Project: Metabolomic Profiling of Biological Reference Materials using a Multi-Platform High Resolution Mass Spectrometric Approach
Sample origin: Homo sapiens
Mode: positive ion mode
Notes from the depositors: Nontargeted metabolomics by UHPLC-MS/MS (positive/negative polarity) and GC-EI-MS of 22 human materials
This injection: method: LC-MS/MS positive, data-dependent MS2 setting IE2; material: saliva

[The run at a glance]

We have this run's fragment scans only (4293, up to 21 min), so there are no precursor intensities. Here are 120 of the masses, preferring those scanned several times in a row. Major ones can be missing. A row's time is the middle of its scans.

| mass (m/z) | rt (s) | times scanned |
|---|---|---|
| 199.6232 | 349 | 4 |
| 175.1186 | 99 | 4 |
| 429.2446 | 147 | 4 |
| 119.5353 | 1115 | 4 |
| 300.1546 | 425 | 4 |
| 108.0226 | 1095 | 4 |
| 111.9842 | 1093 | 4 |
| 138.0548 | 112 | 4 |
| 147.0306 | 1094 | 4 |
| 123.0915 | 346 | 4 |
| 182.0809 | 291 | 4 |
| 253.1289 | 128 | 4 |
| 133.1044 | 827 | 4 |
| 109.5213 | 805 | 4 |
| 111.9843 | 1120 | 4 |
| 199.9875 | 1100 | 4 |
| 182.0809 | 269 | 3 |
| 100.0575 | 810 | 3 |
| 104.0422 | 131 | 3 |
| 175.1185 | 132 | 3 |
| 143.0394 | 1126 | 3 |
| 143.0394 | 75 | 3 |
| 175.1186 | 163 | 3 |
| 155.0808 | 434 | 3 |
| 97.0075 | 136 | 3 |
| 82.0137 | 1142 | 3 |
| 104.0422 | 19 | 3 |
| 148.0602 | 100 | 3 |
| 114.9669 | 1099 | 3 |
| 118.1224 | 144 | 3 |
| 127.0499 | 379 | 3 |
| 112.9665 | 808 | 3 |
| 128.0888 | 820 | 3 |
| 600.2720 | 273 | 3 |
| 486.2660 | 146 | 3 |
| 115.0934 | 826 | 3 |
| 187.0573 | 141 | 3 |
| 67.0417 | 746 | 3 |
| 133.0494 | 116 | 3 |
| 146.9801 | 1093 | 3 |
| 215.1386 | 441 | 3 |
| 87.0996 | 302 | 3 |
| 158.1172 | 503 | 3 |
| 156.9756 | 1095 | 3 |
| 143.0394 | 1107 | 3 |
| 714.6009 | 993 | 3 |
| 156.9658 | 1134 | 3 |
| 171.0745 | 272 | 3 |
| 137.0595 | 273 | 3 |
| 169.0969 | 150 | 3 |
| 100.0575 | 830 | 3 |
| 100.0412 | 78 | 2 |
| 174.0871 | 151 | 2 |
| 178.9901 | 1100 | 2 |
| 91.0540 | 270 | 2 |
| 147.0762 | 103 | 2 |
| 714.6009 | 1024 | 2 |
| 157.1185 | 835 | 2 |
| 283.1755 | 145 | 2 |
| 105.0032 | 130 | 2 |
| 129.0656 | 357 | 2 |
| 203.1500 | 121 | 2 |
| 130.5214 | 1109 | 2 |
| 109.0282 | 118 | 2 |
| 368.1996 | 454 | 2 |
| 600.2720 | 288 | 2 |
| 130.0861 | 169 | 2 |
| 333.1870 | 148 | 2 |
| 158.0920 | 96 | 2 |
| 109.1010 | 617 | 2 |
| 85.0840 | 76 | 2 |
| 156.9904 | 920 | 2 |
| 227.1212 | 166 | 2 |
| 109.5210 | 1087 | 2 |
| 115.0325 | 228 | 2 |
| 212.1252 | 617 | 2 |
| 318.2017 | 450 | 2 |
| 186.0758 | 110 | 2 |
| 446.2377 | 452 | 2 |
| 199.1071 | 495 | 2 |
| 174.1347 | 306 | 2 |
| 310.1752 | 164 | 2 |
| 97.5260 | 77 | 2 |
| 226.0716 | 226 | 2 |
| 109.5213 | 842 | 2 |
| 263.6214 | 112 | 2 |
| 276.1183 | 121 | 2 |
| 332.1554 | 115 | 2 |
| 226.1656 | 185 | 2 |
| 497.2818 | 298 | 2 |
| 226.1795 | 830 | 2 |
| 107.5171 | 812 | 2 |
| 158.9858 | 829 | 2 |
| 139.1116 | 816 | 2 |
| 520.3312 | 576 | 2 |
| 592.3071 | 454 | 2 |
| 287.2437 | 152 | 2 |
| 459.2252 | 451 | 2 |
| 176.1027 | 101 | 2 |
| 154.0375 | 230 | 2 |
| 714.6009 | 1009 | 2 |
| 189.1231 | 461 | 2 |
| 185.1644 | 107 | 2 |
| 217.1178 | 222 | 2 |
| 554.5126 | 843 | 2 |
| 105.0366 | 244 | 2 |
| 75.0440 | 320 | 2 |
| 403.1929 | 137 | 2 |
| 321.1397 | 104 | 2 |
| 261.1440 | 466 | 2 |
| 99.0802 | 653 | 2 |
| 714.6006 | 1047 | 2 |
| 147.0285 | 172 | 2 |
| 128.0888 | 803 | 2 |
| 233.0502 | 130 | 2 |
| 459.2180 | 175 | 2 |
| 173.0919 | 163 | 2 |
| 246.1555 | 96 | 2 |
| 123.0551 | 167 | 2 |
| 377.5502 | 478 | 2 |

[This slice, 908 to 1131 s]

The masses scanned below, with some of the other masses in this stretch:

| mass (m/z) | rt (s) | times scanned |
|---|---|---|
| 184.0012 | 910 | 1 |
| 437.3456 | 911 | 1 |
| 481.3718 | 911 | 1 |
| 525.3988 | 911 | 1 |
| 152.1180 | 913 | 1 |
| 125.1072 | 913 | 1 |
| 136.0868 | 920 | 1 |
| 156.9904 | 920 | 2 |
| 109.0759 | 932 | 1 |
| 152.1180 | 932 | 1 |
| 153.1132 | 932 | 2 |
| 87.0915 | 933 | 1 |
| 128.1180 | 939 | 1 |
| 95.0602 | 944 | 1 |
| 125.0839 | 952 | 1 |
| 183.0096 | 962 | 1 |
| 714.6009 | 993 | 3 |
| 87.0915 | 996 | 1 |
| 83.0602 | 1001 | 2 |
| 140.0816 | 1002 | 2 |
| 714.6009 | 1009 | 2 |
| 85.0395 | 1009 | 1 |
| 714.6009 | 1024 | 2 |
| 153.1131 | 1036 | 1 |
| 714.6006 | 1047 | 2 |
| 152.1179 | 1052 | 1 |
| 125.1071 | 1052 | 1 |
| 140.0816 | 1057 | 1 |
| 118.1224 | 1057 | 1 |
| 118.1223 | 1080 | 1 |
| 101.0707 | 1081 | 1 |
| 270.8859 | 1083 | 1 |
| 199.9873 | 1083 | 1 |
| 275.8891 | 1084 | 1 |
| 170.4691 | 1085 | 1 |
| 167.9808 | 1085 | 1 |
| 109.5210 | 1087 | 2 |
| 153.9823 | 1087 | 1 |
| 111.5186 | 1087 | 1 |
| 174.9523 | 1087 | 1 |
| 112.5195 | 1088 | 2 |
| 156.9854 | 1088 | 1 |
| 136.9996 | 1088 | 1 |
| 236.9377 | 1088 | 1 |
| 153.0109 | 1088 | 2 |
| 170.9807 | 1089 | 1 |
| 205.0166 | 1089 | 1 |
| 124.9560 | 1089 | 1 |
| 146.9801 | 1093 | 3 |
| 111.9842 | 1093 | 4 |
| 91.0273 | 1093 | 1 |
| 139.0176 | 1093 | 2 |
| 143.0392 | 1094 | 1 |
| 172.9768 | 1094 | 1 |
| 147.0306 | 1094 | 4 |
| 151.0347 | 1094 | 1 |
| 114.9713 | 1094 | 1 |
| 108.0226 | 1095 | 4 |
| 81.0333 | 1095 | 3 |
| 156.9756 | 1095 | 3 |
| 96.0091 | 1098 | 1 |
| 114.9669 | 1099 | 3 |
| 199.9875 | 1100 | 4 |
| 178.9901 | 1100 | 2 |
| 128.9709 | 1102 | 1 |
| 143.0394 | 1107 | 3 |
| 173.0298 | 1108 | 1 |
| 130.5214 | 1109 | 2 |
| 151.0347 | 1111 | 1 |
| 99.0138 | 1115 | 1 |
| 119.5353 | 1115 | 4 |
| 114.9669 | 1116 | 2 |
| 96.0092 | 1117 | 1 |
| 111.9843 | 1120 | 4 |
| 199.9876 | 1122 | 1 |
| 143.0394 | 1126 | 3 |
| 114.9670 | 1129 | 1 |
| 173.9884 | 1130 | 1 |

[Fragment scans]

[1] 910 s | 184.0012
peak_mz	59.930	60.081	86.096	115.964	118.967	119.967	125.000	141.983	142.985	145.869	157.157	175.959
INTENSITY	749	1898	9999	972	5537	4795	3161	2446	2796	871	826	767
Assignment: Reads as inorganic or metal-containing ion.

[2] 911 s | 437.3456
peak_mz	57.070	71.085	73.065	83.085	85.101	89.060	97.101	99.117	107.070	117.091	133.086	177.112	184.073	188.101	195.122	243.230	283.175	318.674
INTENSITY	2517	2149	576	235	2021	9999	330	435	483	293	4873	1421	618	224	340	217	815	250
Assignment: Tentatively CCCCCCCCCCCOCCOCCOCCOCCOCCOCCO or a related isomer (C23H48O7, [M+H]+). Likely class: Organooxygen compounds.
Fragment ions: m/z 283.175 C12H27O7+; m/z 177.112 C8H17O4+; m/z 133.086 C6H13O3+; m/z 107.070 C4H11O3+; m/z 99.117 C7H15+; m/z 89.060 C4H9O2+; m/z 85.101 C6H13+; m/z 73.065 C4H9O+; m/z 71.085 C5H11+; m/z 57.070 C4H9+

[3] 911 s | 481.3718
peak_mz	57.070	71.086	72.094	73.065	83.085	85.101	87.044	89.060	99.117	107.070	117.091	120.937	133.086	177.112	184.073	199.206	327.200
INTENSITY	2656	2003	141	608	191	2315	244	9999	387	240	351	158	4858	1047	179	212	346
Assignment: Likely formula C25H52O8 ([M+H]+, ion C25H53O8+). Likely class: Organooxygen compounds.
Fragment ions: m/z 177.112 C8H17O4+; m/z 133.086 C6H13O3+; m/z 89.060 C4H9O2+; m/z 85.101 C6H13+; m/z 73.065 C4H9O+; m/z 71.086 C5H11+; m/z 57.070 C4H9+

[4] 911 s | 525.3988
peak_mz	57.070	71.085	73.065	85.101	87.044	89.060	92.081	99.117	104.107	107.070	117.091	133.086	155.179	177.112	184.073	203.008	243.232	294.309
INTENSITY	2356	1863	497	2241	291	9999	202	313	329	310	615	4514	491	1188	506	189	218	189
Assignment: The ion is C27H57O9+. Likely class: Organooxygen compounds.
Fragment ions: m/z 177.112 C8H17O4+; m/z 155.179 C11H23+; m/z 133.086 C6H13O3+; m/z 117.091 C6H13O2+; m/z 89.060 C4H9O2+; m/z 85.101 C6H13+; m/z 73.065 C4H9O+; m/z 71.085 C5H11+; m/z 57.070 C4H9+

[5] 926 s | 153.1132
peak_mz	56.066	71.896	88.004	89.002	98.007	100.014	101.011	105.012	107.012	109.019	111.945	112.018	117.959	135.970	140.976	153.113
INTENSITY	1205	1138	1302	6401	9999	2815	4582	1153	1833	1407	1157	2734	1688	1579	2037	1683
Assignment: The ion is C7H13N4+. A better scan would help confirm this. Some main peaks are unassigned, so the spectrum may be mixed.

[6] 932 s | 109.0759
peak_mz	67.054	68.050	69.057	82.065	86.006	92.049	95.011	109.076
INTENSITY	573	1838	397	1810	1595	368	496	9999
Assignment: The ion is C6H9N2+. Likely class: Diazines.
Fragment ions: m/z 109.076 C6H9N2+ precursor; m/z 92.049 C6H6N+ loss of NH3; m/z 82.065 C5H8N+ loss of HCN; m/z 68.050 C4H6N+ loss of C2H3N; m/z 67.054 C5H7+ loss of CH2N2

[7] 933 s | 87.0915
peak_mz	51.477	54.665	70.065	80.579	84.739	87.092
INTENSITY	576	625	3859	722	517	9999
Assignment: Likely formula C4H10N2 ([M+H]+, ion C4H11N2+). A better scan would help confirm this.
Fragment ions: m/z 87.092 C4H11N2+ precursor; m/z 70.065 C4H8N+ loss of NH3
Structure candidates for C4H10N2 [M+H]+, most likely first: 2-methylcyclopropane-1,1-diamine, CC1CC1(N)N: 18%; but-3-ene-2,2-diamine, C=CC(C)(N)N: 5%; pyrrolidin-3-amine, NC1CCNC1: 4%; not listed: 73%

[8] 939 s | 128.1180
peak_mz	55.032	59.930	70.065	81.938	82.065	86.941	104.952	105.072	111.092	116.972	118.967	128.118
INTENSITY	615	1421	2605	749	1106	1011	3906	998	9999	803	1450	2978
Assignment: The ion is C6H14N3+.
Fragment ions: m/z 128.118 C6H14N3+ precursor; m/z 111.092 C6H11N2+ loss of NH3; m/z 82.065 C5H8N+ loss of CH6N2; m/z 70.065 C4H8N+ loss of C2H6N2

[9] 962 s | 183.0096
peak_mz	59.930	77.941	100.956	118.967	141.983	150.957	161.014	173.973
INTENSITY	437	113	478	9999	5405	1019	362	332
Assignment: Reads as inorganic or metal-containing ion.

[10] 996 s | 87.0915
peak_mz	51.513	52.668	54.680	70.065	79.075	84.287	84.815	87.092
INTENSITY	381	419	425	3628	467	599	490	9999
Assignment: Likely formula C4H10N2 ([M+H]+, ion C4H11N2+).
Fragment ions: m/z 87.092 C4H11N2+ precursor; m/z 70.065 C4H8N+ loss of NH3

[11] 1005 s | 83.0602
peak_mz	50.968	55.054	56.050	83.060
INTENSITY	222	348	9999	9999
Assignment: Likely formula C4H6N2 ([M+H]+, ion C4H7N2+).
Fragment ions: m/z 83.060 C4H7N2+ precursor; m/z 56.050 C3H6N+ loss of HCN
Structure candidates for C4H6N2 [M+H]+, most likely first: Fomepizole, Cc1cn[nH]c1: 42%; 1-Methylimidazole, Cn1ccnc1: 8%; 4-methylimidazole, Cc1cnc[nH]1: 6%; not listed: 44%

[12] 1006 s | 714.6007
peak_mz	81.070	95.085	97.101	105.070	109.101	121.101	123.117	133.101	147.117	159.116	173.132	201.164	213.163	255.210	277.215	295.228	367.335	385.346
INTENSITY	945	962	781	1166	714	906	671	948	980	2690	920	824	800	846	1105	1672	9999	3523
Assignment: Likely formula C45H76O5 ([M+NH4]+, ion C45H80NO5+).
Fragment ions: m/z 385.346 C27H45O+; m/z 367.335 C27H43+; m/z 295.228 C21H29N+•; m/z 277.215 C18H29O2+; m/z 255.210 C19H27+; m/z 213.163 C16H21+; m/z 201.164 C15H21+; m/z 173.132 C13H17+; m/z 159.116 C12H15+; m/z 147.117 C11H15+; m/z 133.101 C10H13+; m/z 123.117 C9H15+; m/z 121.101 C9H13+; m/z 109.101 C8H13+; m/z 105.070 C8H9+; m/z 97.101 C7H13+; m/z 95.085 C7H11+; m/z 81.070 C6H9+

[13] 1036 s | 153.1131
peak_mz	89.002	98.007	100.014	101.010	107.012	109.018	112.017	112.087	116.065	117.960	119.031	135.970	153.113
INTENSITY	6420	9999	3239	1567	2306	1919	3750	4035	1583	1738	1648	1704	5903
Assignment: The ion is C7H13N4+. This ion alone may not settle the call. Some main peaks are unassigned, so the spectrum may be mixed.

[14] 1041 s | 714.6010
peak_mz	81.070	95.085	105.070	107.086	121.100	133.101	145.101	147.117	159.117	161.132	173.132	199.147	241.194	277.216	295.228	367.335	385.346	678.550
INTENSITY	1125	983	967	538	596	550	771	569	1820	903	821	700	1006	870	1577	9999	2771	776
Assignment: Likely formula C45H76O5 ([M+NH4]+, ion C45H80NO5+).
Fragment ions: m/z 385.346 C27H45O+; m/z 367.335 C27H43+; m/z 277.216 C18H29O2+; m/z 241.194 C18H25+; m/z 199.147 C15H19+; m/z 173.132 C13H17+; m/z 161.132 C12H17+; m/z 159.117 C12H15+; m/z 147.117 C11H15+; m/z 145.101 C11H13+; m/z 133.101 C10H13+; m/z 121.100 C9H13+; m/z 107.086 C8H11+; m/z 105.070 C8H9+; m/z 95.085 C7H11+; m/z 81.070 C6H9+

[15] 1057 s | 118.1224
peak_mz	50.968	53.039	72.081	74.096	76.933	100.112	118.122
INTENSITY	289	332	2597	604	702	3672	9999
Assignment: N,N-Diethylethanolamine, CCN(CC)CCO or a close isomer (C6H15NO, [M+H]+).
Fragment ions: m/z 118.122 C6H16NO+ precursor; m/z 100.112 C6H14N+ loss of H2O; m/z 74.096 C4H12N+ loss of C2H4O; m/z 72.081 C4H10N+ loss of C2H6O; m/z 53.039 C4H5+
Structure candidates for C6H15NO [M+H]+, most likely first: N,N-Diethylethanolamine, CCN(CC)CCO: 44%; not listed: 56%

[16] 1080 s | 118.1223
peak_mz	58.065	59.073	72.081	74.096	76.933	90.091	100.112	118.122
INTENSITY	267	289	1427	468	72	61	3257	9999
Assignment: N,N-Diethylethanolamine, CCN(CC)CCO or a close isomer (C6H15NO, [M+H]+).
Fragment ions: m/z 118.122 C6H16NO+ precursor; m/z 100.112 C6H14N+ loss of H2O; m/z 74.096 C4H12N+ loss of C2H4O; m/z 72.081 C4H10N+ loss of C2H6O; m/z 58.065 C3H8N+ loss of C3H8O
Structure candidates for C6H15NO [M+H]+, most likely first: N,N-Diethylethanolamine, CCN(CC)CCO: 45%; not listed: 55%

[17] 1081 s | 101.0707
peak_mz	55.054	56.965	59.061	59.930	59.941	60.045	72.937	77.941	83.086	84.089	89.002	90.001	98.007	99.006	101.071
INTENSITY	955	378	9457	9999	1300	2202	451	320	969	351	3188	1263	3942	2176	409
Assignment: Likely formula C4H8N2O ([M+H]+, ion C4H9N2O+). Some main peaks are unassigned, so the spectrum may be mixed.

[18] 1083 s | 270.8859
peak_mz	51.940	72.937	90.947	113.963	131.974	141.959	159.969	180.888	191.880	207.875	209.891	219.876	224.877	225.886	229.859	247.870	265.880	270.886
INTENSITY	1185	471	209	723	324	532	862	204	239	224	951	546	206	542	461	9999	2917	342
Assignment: Reads as inorganic or metal-containing ion.

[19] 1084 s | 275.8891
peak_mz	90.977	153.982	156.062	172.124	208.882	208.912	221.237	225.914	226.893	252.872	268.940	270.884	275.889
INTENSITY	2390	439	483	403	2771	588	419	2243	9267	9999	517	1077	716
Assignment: Reads as inorganic or metal-containing ion.

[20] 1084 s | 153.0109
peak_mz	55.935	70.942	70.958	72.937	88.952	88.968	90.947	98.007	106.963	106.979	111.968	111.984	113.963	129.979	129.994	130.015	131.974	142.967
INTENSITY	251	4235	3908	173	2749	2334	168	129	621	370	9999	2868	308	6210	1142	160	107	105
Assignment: Reads as inorganic or metal-containing ion.

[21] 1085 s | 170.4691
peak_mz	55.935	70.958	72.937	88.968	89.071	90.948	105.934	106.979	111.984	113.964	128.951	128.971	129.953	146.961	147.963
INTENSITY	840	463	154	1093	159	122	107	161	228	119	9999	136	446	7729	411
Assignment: Reads as inorganic or metal-containing ion.

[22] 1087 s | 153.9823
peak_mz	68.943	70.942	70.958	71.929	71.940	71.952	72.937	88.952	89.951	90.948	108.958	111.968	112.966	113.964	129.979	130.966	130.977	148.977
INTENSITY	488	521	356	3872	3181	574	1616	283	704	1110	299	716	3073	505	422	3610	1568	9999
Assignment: Reads as inorganic or metal-containing ion.

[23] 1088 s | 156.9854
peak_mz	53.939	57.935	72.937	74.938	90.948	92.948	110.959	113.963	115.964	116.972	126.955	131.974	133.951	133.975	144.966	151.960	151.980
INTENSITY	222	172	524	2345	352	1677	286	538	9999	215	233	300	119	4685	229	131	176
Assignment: Reads as inorganic or metal-containing ion.

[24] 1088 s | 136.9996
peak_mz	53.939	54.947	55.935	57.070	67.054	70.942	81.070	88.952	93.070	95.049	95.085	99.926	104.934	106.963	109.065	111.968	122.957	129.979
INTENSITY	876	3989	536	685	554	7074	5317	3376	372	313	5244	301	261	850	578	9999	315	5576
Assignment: Reads as inorganic or metal-containing ion.

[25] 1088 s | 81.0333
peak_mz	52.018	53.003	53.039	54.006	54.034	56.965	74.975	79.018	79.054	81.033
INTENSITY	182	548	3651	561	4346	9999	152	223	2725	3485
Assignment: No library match. No formula scored well. Neutral losses: CO to 53.039. Small ions: 53.039 C4H5+.

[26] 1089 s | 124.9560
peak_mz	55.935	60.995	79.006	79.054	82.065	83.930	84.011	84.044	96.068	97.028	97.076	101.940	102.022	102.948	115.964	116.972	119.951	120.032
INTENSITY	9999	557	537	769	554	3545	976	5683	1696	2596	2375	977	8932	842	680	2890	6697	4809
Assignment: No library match. No formula scored well.

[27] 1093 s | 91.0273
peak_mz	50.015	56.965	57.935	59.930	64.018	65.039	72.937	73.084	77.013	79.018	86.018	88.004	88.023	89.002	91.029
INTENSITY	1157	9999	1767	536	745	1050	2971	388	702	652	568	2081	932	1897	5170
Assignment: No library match. No formula scored well. Small ions: 64.018 C4H2N+.

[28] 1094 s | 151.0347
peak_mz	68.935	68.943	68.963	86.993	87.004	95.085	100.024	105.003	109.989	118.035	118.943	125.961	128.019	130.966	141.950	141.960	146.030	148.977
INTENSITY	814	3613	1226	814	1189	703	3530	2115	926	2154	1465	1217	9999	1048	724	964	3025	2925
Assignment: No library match. No formula scored well.

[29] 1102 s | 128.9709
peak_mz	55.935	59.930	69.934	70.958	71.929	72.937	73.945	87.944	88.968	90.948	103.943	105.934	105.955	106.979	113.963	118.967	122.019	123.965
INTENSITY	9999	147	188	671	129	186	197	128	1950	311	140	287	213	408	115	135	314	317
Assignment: Reads as inorganic or metal-containing ion.

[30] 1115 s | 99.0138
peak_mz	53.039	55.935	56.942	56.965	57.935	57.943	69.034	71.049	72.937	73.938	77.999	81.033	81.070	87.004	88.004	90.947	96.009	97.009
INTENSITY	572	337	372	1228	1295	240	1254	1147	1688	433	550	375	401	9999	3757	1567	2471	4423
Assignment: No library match. No formula scored well. Small ions: 53.039 C4H5+.

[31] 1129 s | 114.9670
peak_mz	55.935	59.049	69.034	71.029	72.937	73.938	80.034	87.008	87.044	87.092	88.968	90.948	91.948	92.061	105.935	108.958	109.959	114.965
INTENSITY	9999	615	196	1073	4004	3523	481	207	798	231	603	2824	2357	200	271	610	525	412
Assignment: Reads as inorganic or metal-containing ion.

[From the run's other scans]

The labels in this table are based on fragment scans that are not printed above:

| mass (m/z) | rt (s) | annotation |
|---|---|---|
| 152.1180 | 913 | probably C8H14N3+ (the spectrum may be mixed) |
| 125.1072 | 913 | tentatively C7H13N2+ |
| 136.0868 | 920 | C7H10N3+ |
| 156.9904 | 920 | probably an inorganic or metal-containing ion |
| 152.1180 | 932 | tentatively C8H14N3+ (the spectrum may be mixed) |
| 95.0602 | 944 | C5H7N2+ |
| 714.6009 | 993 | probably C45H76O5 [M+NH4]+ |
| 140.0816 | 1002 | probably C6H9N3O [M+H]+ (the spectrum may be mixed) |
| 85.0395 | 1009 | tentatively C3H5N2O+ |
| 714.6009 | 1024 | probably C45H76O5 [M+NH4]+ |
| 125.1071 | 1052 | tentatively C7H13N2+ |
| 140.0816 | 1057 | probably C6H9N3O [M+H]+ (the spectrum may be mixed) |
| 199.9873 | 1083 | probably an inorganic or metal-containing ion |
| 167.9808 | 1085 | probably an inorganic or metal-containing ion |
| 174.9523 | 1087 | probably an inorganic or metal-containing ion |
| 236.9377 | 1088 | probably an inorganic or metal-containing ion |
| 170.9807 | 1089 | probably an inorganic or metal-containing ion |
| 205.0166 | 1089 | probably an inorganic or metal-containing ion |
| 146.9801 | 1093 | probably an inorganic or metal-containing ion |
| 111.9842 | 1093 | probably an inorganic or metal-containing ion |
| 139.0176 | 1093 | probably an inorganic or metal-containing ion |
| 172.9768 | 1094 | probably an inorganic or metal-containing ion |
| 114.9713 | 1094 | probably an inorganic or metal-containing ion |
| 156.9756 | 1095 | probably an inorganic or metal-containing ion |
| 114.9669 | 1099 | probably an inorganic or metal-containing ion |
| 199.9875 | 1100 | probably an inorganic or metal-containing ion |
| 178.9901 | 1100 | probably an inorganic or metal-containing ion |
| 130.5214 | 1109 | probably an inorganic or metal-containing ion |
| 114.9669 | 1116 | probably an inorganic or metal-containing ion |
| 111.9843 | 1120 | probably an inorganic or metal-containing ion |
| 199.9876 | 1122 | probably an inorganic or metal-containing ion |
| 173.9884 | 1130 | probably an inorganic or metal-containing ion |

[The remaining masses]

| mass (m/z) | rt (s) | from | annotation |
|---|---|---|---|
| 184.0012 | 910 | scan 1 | probably an inorganic or metal-containing ion |
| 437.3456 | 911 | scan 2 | tentatively CCCCCCCCCCCOCCOCCOCCOCCOCCOCCO or an isomer, C23H48O7 [M+H]+, usually a lab contaminant |
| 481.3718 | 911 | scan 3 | probably C25H52O8 [M+H]+ |
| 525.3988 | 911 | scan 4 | C27H57O9+ |
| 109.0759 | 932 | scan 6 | C6H9N2+ |
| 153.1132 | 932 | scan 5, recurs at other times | probably C7H13N4+ (the spectrum may be mixed) (perhaps background, or a peak's tail) |
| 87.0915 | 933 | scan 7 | probably C4H10N2 [M+H]+ |
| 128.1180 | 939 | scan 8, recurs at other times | C6H14N3+ (perhaps background, or a peak's tail) |
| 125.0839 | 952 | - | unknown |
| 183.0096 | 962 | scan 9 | probably an inorganic or metal-containing ion |
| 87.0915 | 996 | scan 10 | probably C4H10N2 [M+H]+ |
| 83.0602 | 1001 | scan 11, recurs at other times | probably C4H6N2 [M+H]+ (perhaps background, or a peak's tail) |
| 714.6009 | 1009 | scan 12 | probably C45H76O5 [M+NH4]+ |
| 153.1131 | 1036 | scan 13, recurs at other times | probably C7H13N4+ (the spectrum may be mixed) (perhaps background, or a peak's tail) |
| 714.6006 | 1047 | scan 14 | probably C45H76O5 [M+NH4]+ |
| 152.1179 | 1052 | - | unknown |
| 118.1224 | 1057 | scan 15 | N,N-Diethylethanolamine or an isomer, C6H15NO [M+H]+, usually a lab contaminant |
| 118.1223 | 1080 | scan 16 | N,N-Diethylethanolamine or an isomer, C6H15NO [M+H]+, usually a lab contaminant |
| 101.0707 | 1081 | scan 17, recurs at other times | probably C4H8N2O [M+H]+ (the spectrum may be mixed) (perhaps background, or a peak's tail) |
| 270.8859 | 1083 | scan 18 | probably an inorganic or metal-containing ion |
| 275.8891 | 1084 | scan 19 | probably an inorganic or metal-containing ion |
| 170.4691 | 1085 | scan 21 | probably an inorganic or metal-containing ion |
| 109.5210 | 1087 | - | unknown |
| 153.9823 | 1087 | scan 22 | probably an inorganic or metal-containing ion |
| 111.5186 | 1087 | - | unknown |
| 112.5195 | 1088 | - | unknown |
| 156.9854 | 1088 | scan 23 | probably an inorganic or metal-containing ion |
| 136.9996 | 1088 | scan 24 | probably an inorganic or metal-containing ion |
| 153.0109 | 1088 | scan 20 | probably an inorganic or metal-containing ion |
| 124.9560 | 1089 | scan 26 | unknown |
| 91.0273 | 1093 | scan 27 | unknown |
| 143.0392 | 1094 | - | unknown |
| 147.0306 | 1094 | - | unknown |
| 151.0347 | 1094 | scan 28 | unknown |
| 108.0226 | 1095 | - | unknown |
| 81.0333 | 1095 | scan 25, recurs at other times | unknown (perhaps background, or a peak's tail) |
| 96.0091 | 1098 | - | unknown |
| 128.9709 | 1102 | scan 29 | probably an inorganic or metal-containing ion |
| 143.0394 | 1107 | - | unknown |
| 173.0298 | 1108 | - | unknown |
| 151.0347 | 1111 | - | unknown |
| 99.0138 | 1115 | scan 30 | unknown |
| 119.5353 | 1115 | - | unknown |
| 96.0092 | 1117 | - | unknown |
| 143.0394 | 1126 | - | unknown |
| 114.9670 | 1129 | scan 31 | probably an inorganic or metal-containing ion |